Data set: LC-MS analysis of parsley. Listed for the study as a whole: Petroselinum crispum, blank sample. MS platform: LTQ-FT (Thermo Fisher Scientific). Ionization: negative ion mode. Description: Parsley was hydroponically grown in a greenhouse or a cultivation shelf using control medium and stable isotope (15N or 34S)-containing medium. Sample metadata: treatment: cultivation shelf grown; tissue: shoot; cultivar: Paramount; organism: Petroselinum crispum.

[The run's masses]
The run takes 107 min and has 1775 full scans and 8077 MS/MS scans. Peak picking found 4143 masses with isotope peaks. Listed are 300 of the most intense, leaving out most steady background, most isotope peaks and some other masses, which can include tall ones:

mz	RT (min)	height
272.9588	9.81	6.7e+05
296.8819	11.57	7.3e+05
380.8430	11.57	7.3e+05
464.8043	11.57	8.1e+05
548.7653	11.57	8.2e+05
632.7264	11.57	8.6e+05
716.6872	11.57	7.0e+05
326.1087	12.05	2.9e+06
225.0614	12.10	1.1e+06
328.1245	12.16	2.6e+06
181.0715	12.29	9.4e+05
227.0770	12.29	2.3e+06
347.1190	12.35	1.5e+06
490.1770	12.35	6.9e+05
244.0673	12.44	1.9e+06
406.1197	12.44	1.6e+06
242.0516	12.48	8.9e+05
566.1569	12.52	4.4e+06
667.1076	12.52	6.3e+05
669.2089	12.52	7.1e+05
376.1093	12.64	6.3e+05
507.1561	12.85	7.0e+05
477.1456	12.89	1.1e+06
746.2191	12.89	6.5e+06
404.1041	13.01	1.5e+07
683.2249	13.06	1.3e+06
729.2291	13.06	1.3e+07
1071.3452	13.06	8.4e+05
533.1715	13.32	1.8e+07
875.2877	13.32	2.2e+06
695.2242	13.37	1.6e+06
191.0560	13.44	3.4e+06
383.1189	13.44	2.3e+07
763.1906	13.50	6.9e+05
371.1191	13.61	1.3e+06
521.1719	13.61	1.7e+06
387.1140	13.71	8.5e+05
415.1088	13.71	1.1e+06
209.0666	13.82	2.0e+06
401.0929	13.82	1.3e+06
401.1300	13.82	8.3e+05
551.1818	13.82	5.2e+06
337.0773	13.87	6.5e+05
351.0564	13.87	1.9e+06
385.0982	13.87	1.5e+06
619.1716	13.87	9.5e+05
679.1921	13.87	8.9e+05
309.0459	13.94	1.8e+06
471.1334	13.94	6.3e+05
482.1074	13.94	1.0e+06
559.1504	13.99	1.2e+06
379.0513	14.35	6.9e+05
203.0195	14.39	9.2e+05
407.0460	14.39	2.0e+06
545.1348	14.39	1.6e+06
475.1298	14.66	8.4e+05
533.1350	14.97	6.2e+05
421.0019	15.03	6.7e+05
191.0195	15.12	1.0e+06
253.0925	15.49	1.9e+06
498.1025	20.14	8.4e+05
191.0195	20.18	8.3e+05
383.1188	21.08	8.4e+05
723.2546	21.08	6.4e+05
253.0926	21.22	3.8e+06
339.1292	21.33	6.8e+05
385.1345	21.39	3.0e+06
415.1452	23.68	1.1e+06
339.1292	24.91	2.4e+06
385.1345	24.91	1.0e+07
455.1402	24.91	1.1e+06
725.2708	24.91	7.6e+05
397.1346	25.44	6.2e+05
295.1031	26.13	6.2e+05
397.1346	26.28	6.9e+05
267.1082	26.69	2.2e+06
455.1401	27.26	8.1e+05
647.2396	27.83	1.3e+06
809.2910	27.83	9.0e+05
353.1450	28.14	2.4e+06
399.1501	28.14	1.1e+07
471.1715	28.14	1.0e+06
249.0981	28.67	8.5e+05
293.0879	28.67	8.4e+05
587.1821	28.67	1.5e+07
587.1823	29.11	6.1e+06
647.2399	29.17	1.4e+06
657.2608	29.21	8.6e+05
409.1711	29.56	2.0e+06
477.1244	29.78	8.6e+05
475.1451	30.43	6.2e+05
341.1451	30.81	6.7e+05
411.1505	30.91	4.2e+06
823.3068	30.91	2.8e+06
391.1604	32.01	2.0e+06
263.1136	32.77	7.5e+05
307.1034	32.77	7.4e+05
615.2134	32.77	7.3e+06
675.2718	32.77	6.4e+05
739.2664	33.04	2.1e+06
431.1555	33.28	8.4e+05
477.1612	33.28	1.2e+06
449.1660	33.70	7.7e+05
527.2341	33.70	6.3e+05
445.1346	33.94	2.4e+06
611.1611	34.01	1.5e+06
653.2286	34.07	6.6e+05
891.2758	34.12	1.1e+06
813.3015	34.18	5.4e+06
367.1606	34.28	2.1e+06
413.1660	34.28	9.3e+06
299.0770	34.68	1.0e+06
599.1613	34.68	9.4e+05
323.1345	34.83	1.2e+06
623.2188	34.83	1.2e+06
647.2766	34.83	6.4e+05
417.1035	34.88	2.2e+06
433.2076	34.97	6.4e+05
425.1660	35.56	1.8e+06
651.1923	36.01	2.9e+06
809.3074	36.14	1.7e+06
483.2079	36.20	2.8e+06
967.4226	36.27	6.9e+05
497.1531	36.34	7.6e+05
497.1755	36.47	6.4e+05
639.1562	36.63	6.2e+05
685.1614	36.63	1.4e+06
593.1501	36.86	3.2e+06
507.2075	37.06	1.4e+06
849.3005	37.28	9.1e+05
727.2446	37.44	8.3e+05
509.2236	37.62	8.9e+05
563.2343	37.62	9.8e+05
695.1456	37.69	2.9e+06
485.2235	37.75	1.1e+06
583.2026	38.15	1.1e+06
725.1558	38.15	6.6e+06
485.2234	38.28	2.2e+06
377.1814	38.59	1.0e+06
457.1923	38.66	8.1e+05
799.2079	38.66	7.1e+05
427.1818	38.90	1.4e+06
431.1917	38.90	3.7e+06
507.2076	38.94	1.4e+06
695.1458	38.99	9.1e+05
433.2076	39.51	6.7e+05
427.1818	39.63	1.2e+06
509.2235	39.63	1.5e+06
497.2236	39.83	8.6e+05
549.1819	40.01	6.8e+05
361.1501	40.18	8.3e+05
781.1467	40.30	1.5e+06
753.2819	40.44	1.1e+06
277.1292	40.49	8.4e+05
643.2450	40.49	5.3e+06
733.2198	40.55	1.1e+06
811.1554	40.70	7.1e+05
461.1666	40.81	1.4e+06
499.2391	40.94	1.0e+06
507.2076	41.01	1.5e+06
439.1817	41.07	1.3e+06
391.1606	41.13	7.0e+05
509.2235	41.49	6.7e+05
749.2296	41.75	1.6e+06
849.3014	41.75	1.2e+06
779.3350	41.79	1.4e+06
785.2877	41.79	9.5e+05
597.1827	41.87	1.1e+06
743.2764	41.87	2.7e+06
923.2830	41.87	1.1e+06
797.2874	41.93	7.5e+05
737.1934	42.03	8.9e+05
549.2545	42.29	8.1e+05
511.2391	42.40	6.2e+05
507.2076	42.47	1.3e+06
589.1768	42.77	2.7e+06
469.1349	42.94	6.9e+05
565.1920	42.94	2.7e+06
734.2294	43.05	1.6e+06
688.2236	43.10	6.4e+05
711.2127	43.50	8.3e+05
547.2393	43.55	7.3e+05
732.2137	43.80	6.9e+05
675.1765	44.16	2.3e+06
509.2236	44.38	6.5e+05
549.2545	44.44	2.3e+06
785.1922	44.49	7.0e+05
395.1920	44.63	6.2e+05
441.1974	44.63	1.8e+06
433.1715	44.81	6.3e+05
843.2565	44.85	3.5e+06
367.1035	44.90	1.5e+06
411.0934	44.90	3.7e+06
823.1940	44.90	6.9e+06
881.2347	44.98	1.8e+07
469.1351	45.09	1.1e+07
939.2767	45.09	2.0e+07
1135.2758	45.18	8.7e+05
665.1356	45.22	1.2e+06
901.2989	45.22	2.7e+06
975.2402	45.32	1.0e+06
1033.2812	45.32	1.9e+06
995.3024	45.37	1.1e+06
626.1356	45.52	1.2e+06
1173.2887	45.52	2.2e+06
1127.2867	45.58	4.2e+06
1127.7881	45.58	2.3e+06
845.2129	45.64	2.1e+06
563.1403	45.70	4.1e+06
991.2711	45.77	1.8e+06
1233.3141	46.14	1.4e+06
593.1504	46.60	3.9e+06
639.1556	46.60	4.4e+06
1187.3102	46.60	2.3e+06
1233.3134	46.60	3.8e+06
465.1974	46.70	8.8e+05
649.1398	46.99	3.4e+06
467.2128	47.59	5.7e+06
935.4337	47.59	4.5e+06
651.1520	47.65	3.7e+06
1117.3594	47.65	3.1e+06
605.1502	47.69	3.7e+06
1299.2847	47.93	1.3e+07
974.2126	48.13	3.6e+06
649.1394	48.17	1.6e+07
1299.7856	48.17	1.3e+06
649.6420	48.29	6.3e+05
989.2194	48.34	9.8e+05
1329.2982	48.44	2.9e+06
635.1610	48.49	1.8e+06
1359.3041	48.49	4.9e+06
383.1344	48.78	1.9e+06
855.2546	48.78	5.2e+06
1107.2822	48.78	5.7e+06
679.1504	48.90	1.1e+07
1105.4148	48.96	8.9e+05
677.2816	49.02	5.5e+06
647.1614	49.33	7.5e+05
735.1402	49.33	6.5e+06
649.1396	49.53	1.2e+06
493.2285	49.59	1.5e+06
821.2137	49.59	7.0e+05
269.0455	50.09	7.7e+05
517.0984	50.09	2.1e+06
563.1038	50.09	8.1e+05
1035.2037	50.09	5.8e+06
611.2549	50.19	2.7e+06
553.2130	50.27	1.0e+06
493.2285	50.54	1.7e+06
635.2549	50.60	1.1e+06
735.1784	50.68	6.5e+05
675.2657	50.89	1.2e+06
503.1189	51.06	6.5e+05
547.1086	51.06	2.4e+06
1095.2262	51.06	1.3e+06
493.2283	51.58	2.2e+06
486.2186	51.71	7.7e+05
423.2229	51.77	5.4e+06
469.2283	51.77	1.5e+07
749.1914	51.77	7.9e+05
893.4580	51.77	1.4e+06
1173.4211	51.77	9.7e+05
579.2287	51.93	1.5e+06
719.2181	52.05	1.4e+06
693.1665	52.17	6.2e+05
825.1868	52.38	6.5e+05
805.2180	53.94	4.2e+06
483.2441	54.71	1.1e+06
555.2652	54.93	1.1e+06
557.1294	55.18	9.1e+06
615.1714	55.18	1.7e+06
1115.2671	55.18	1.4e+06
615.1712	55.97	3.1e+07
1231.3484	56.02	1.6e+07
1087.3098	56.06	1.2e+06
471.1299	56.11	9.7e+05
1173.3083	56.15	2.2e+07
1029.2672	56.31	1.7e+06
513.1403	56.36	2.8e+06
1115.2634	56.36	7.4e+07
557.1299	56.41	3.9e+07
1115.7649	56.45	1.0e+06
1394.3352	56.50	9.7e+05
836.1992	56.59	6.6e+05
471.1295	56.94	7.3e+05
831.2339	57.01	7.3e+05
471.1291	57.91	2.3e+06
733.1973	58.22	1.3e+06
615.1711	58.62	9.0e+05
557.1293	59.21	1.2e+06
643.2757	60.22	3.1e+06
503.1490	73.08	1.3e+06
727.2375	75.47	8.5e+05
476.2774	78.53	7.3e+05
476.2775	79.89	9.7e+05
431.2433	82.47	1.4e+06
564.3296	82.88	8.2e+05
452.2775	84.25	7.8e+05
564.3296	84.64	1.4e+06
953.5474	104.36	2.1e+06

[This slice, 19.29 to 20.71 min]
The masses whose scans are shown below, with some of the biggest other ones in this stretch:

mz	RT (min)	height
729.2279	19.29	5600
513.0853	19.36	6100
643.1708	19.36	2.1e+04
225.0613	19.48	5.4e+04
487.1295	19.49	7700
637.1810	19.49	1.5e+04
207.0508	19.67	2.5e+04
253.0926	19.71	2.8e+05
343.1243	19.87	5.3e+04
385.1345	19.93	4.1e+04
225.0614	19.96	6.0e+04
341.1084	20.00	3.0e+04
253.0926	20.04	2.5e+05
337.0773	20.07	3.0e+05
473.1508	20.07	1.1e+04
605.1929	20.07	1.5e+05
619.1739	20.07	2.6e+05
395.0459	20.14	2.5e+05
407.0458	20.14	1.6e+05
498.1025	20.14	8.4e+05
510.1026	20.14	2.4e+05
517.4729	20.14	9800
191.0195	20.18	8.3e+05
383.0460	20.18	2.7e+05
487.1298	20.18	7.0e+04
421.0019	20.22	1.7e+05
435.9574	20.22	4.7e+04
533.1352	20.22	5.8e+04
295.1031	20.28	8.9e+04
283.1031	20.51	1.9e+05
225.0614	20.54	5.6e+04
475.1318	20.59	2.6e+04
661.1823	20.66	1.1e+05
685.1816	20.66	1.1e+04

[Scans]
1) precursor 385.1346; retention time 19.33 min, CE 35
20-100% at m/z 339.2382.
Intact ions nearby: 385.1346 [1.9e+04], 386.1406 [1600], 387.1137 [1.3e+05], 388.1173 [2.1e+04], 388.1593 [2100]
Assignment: Ion formula C14H25O12-; adduct and structure open. Another ion of the same compound would help confirm this. Some main peaks are unassigned, so the spectrum may be mixed.

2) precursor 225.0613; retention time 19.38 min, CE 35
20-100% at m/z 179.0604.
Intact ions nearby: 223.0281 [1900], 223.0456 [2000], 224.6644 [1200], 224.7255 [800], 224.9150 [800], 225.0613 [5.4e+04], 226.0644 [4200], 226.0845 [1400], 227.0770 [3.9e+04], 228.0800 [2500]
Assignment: Tentative composition C7H13O8-. Some main peaks are unassigned, so the spectrum may be mixed.

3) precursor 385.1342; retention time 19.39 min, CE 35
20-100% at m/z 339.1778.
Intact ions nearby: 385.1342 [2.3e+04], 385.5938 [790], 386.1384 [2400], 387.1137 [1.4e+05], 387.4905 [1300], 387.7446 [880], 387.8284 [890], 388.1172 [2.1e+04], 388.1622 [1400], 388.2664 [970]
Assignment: Tentative composition C14H25O12-. Another ion of the same compound would help confirm this. Some main peaks are unassigned, so the spectrum may be mixed.

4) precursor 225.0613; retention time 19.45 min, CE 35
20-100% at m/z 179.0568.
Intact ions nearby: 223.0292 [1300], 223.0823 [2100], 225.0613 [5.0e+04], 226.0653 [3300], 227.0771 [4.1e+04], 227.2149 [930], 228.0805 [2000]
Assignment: Ion formula C7H13O8-; adduct and structure open. (p = 1.00).
Peak formulas, by exact mass: 179.0568 C6H11O6-

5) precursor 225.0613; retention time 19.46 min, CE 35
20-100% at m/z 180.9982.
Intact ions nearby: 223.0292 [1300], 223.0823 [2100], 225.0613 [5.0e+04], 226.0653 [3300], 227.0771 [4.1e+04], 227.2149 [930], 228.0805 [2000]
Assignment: Ion formula C7H13O8-; adduct and structure open. Another ion of the same compound would help confirm this. (p = 0.97).
Peak formulas, by exact mass: 180.9982 C4H5O8-

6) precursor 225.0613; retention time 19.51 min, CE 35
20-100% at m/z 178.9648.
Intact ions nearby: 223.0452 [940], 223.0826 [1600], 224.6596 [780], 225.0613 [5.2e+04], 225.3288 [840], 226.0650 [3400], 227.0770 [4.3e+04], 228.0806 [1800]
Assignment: Ion formula C7H13O8-; adduct and structure open. This scan alone may not settle the call. Some main peaks are unassigned, so the spectrum may be mixed.

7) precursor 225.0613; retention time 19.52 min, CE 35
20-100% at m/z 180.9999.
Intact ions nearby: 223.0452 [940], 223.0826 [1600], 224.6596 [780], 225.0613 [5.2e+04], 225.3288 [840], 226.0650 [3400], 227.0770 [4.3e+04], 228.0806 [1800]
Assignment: Ion formula C7H13O8-; adduct and structure open. This scan alone may not settle the call. (p = 0.98).
Peak formulas, by exact mass: 180.9999 C4H5O8-

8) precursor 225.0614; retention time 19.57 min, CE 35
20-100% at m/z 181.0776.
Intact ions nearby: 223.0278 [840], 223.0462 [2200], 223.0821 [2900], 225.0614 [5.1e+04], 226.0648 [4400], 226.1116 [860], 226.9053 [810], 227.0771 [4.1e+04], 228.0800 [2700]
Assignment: Ion formula C7H13O8-; adduct and structure open. This scan alone may not settle the call. Some main peaks are unassigned, so the spectrum may be mixed.

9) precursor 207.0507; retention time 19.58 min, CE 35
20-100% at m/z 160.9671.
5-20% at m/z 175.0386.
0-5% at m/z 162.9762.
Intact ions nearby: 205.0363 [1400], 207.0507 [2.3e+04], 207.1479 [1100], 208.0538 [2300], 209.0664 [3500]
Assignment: Tentative composition C7H11O7-. This scan alone may not settle the call. Some main peaks are unassigned, so the spectrum may be mixed.

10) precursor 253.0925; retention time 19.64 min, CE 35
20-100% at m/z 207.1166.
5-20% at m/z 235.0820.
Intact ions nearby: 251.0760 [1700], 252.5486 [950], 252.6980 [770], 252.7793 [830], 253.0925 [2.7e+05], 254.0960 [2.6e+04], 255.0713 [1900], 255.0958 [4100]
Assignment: Tentative composition C9H17O8-. Some main peaks are unassigned, so the spectrum may be mixed.

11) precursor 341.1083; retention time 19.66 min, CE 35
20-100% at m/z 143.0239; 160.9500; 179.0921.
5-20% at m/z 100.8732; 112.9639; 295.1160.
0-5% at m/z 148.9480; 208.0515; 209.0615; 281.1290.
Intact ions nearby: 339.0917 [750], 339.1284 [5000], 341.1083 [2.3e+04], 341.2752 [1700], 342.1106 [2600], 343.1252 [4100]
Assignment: Tentative composition C12H21O11-. (p = 0.53).
Peak formulas, by exact mass: 179.0921 C7H15O5-

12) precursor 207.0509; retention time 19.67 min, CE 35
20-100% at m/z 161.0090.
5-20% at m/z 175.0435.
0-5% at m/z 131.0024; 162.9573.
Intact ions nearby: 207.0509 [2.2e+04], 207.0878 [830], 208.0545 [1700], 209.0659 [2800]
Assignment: Tentative composition C7H11O7-. (p = 0.75).
Peak formulas, by exact mass: 161.0090 C5H5O6-

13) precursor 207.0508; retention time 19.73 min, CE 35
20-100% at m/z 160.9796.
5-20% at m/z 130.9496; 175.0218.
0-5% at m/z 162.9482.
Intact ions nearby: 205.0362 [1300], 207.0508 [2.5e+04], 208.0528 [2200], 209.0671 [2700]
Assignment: Tentative composition C7H11O7-. Some main peaks are unassigned, so the spectrum may be mixed.

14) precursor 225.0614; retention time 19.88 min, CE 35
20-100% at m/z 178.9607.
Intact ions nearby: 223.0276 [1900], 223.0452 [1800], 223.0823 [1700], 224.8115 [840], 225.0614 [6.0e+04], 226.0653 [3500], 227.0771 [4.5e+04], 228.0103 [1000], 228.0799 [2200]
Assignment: Tentative composition C7H13O8-. Some main peaks are unassigned, so the spectrum may be mixed.

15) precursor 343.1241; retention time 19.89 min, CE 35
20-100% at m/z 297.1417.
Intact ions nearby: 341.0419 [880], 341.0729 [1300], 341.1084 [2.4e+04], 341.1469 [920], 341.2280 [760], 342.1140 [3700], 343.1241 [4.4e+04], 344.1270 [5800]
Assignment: Tentative composition C12H23O11-. This scan alone may not settle the call. Some main peaks are unassigned, so the spectrum may be mixed.

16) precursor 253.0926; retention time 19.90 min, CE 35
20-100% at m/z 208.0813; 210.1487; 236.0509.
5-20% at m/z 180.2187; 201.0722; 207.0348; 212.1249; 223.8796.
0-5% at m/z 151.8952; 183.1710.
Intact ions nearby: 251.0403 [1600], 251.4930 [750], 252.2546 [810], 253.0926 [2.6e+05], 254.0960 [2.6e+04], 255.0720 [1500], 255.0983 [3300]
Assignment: Tentative composition C9H17O8-. This scan alone may not settle the call. Some main peaks are unassigned, so the spectrum may be mixed.

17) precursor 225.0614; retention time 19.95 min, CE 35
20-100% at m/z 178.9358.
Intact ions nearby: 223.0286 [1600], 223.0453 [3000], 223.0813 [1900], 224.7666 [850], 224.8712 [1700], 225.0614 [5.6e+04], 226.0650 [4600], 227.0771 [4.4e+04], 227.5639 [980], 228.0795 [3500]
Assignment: Ion formula C7H13O8-; adduct and structure open. This scan alone may not settle the call. Some main peaks are unassigned, so the spectrum may be mixed.

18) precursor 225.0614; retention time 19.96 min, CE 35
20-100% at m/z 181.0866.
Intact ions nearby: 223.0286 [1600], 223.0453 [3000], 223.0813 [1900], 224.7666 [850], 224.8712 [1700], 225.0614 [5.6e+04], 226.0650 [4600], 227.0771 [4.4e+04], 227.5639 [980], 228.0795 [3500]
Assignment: Ion formula C7H13O8-; adduct and structure open. This scan alone may not settle the call. Some main peaks are unassigned, so the spectrum may be mixed.

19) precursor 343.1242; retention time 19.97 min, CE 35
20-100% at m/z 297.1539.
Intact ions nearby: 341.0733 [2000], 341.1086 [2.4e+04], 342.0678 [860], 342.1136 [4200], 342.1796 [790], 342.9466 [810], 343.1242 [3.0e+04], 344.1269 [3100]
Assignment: Tentative composition C12H23O11-. This scan alone may not settle the call. Some main peaks are unassigned, so the spectrum may be mixed.

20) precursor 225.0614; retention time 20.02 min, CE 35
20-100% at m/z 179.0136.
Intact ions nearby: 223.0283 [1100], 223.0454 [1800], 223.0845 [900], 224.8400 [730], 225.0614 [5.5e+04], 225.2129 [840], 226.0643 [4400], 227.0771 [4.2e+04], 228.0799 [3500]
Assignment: Ion formula C7H13O8-; adduct and structure open. This scan alone may not settle the call. Some main peaks are unassigned, so the spectrum may be mixed.

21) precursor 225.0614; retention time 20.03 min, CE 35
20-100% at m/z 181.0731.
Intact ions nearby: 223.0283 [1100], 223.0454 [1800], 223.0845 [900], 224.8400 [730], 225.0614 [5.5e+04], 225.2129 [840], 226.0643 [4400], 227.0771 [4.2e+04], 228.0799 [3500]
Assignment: Ion formula C7H13O8-; adduct and structure open. This scan alone may not settle the call.

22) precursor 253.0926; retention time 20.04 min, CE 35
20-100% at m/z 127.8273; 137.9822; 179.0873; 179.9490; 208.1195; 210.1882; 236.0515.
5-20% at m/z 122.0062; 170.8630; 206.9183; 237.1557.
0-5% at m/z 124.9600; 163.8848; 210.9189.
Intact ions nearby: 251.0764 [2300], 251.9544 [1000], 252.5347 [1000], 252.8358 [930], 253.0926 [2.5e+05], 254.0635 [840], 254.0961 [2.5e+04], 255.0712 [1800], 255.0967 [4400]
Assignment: Tentative composition C9H17O8-. This scan alone may not settle the call. Some main peaks are unassigned, so the spectrum may be mixed.

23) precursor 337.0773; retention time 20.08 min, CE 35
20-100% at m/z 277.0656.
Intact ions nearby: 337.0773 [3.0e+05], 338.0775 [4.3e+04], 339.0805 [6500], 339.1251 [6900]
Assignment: Ion formula C12H17O11-; adduct and structure open. This scan alone may not settle the call. Some main peaks are unassigned, so the spectrum may be mixed.

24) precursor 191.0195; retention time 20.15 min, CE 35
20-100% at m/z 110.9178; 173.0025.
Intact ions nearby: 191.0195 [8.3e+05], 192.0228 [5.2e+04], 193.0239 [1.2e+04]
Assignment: Tentative composition C6H7O7-. Some main peaks are unassigned, so the spectrum may be mixed.

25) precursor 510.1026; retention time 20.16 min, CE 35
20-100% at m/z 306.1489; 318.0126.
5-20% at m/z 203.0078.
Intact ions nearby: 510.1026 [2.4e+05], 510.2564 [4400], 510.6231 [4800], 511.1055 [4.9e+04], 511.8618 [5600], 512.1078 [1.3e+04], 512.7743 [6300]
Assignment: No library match. Ranked ion formulas (unconfirmed): C17H24N3O13S- 0.08.

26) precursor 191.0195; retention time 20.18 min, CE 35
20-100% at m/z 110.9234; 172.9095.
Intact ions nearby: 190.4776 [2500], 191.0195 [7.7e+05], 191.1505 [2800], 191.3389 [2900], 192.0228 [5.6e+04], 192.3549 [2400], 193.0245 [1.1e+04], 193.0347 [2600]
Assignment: Ion formula C6H7O7-; adduct and structure open. This scan alone may not settle the call. Some main peaks are unassigned, so the spectrum may be mixed.

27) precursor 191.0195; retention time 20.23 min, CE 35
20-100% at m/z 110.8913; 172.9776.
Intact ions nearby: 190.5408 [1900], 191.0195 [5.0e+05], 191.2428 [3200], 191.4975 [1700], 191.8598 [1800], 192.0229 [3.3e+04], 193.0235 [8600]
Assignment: Tentative composition C6H7O7-. Some main peaks are unassigned, so the spectrum may be mixed.

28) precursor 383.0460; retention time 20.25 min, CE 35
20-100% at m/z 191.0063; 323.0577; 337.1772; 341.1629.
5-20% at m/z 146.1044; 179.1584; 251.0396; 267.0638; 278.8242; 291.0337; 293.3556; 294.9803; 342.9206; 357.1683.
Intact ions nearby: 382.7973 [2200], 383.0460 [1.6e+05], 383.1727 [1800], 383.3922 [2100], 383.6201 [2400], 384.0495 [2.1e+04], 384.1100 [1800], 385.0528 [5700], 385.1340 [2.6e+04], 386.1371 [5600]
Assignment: Ion formula C12H15O14-; adduct and structure open. Another ion of the same compound would help confirm this. Some main peaks are unassigned, so the spectrum may be mixed.

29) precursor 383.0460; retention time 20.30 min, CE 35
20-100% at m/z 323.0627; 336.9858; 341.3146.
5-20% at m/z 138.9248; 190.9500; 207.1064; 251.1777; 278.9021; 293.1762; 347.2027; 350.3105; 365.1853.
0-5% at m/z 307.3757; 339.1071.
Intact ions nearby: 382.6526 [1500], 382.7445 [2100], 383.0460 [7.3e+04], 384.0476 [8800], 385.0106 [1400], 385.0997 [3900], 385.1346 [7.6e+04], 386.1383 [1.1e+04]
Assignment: Ion formula C12H15O14-; adduct and structure open. Another ion of the same compound would help confirm this. Some main peaks are unassigned, so the spectrum may be mixed.

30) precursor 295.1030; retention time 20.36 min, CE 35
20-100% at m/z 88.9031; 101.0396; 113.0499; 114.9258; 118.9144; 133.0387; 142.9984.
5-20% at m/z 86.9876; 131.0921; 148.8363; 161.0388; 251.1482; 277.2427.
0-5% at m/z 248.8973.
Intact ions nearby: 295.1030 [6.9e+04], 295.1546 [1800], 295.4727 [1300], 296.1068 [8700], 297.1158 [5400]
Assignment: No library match. Formula: undetermined.

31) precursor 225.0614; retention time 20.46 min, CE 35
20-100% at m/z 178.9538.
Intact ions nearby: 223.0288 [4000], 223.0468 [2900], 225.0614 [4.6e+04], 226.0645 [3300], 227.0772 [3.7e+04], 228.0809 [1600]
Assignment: Tentative composition C7H13O8-. Some main peaks are unassigned, so the spectrum may be mixed.

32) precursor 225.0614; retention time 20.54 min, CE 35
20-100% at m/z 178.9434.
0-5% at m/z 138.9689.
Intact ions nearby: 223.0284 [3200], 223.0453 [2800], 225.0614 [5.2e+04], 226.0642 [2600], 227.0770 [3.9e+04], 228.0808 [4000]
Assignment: Tentative composition C7H13O8-. Some main peaks are unassigned, so the spectrum may be mixed.

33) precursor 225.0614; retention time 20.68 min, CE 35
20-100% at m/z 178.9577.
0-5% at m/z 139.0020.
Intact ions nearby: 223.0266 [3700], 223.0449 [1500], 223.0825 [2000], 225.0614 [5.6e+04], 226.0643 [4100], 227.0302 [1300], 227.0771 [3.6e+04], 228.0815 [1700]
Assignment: Tentative composition C7H13O8-. Some main peaks are unassigned, so the spectrum may be mixed.

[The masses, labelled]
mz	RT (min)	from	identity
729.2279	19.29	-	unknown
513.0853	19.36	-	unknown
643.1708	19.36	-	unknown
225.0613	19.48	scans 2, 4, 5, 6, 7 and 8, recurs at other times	tentatively C7H13O8- (the spectrum may be mixed) (perhaps background, or a peak's tail)
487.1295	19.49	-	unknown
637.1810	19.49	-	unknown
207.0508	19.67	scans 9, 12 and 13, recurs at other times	tentatively C7H11O7- (the spectrum may be mixed) (perhaps background, or a peak's tail)
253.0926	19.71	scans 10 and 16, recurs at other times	tentatively C9H17O8- (the spectrum may be mixed) (perhaps background, or a peak's tail)
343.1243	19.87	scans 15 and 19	tentatively C12H23O11- (the spectrum may be mixed)
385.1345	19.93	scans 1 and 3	probably C14H25O12- (the spectrum may be mixed)
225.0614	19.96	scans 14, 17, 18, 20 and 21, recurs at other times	tentatively C7H13O8- (the spectrum may be mixed) (perhaps background, or a peak's tail)
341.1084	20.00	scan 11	tentatively C12H21O11-
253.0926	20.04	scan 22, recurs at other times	tentatively C9H17O8- (the spectrum may be mixed) (perhaps background, or a peak's tail)
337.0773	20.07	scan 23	probably C12H17O11- (the spectrum may be mixed)
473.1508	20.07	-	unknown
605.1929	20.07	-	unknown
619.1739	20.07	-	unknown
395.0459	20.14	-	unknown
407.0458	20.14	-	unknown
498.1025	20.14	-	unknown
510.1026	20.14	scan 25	unknown
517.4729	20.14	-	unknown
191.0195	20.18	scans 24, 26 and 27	tentatively C6H7O7- (the spectrum may be mixed)
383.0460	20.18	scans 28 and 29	probably C12H15O14- (the spectrum may be mixed)
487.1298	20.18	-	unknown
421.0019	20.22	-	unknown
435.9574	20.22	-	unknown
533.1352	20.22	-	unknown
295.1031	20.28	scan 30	unknown
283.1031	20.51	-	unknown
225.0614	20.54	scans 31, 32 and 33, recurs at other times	tentatively C7H13O8- (the spectrum may be mixed) (perhaps background, or a peak's tail)
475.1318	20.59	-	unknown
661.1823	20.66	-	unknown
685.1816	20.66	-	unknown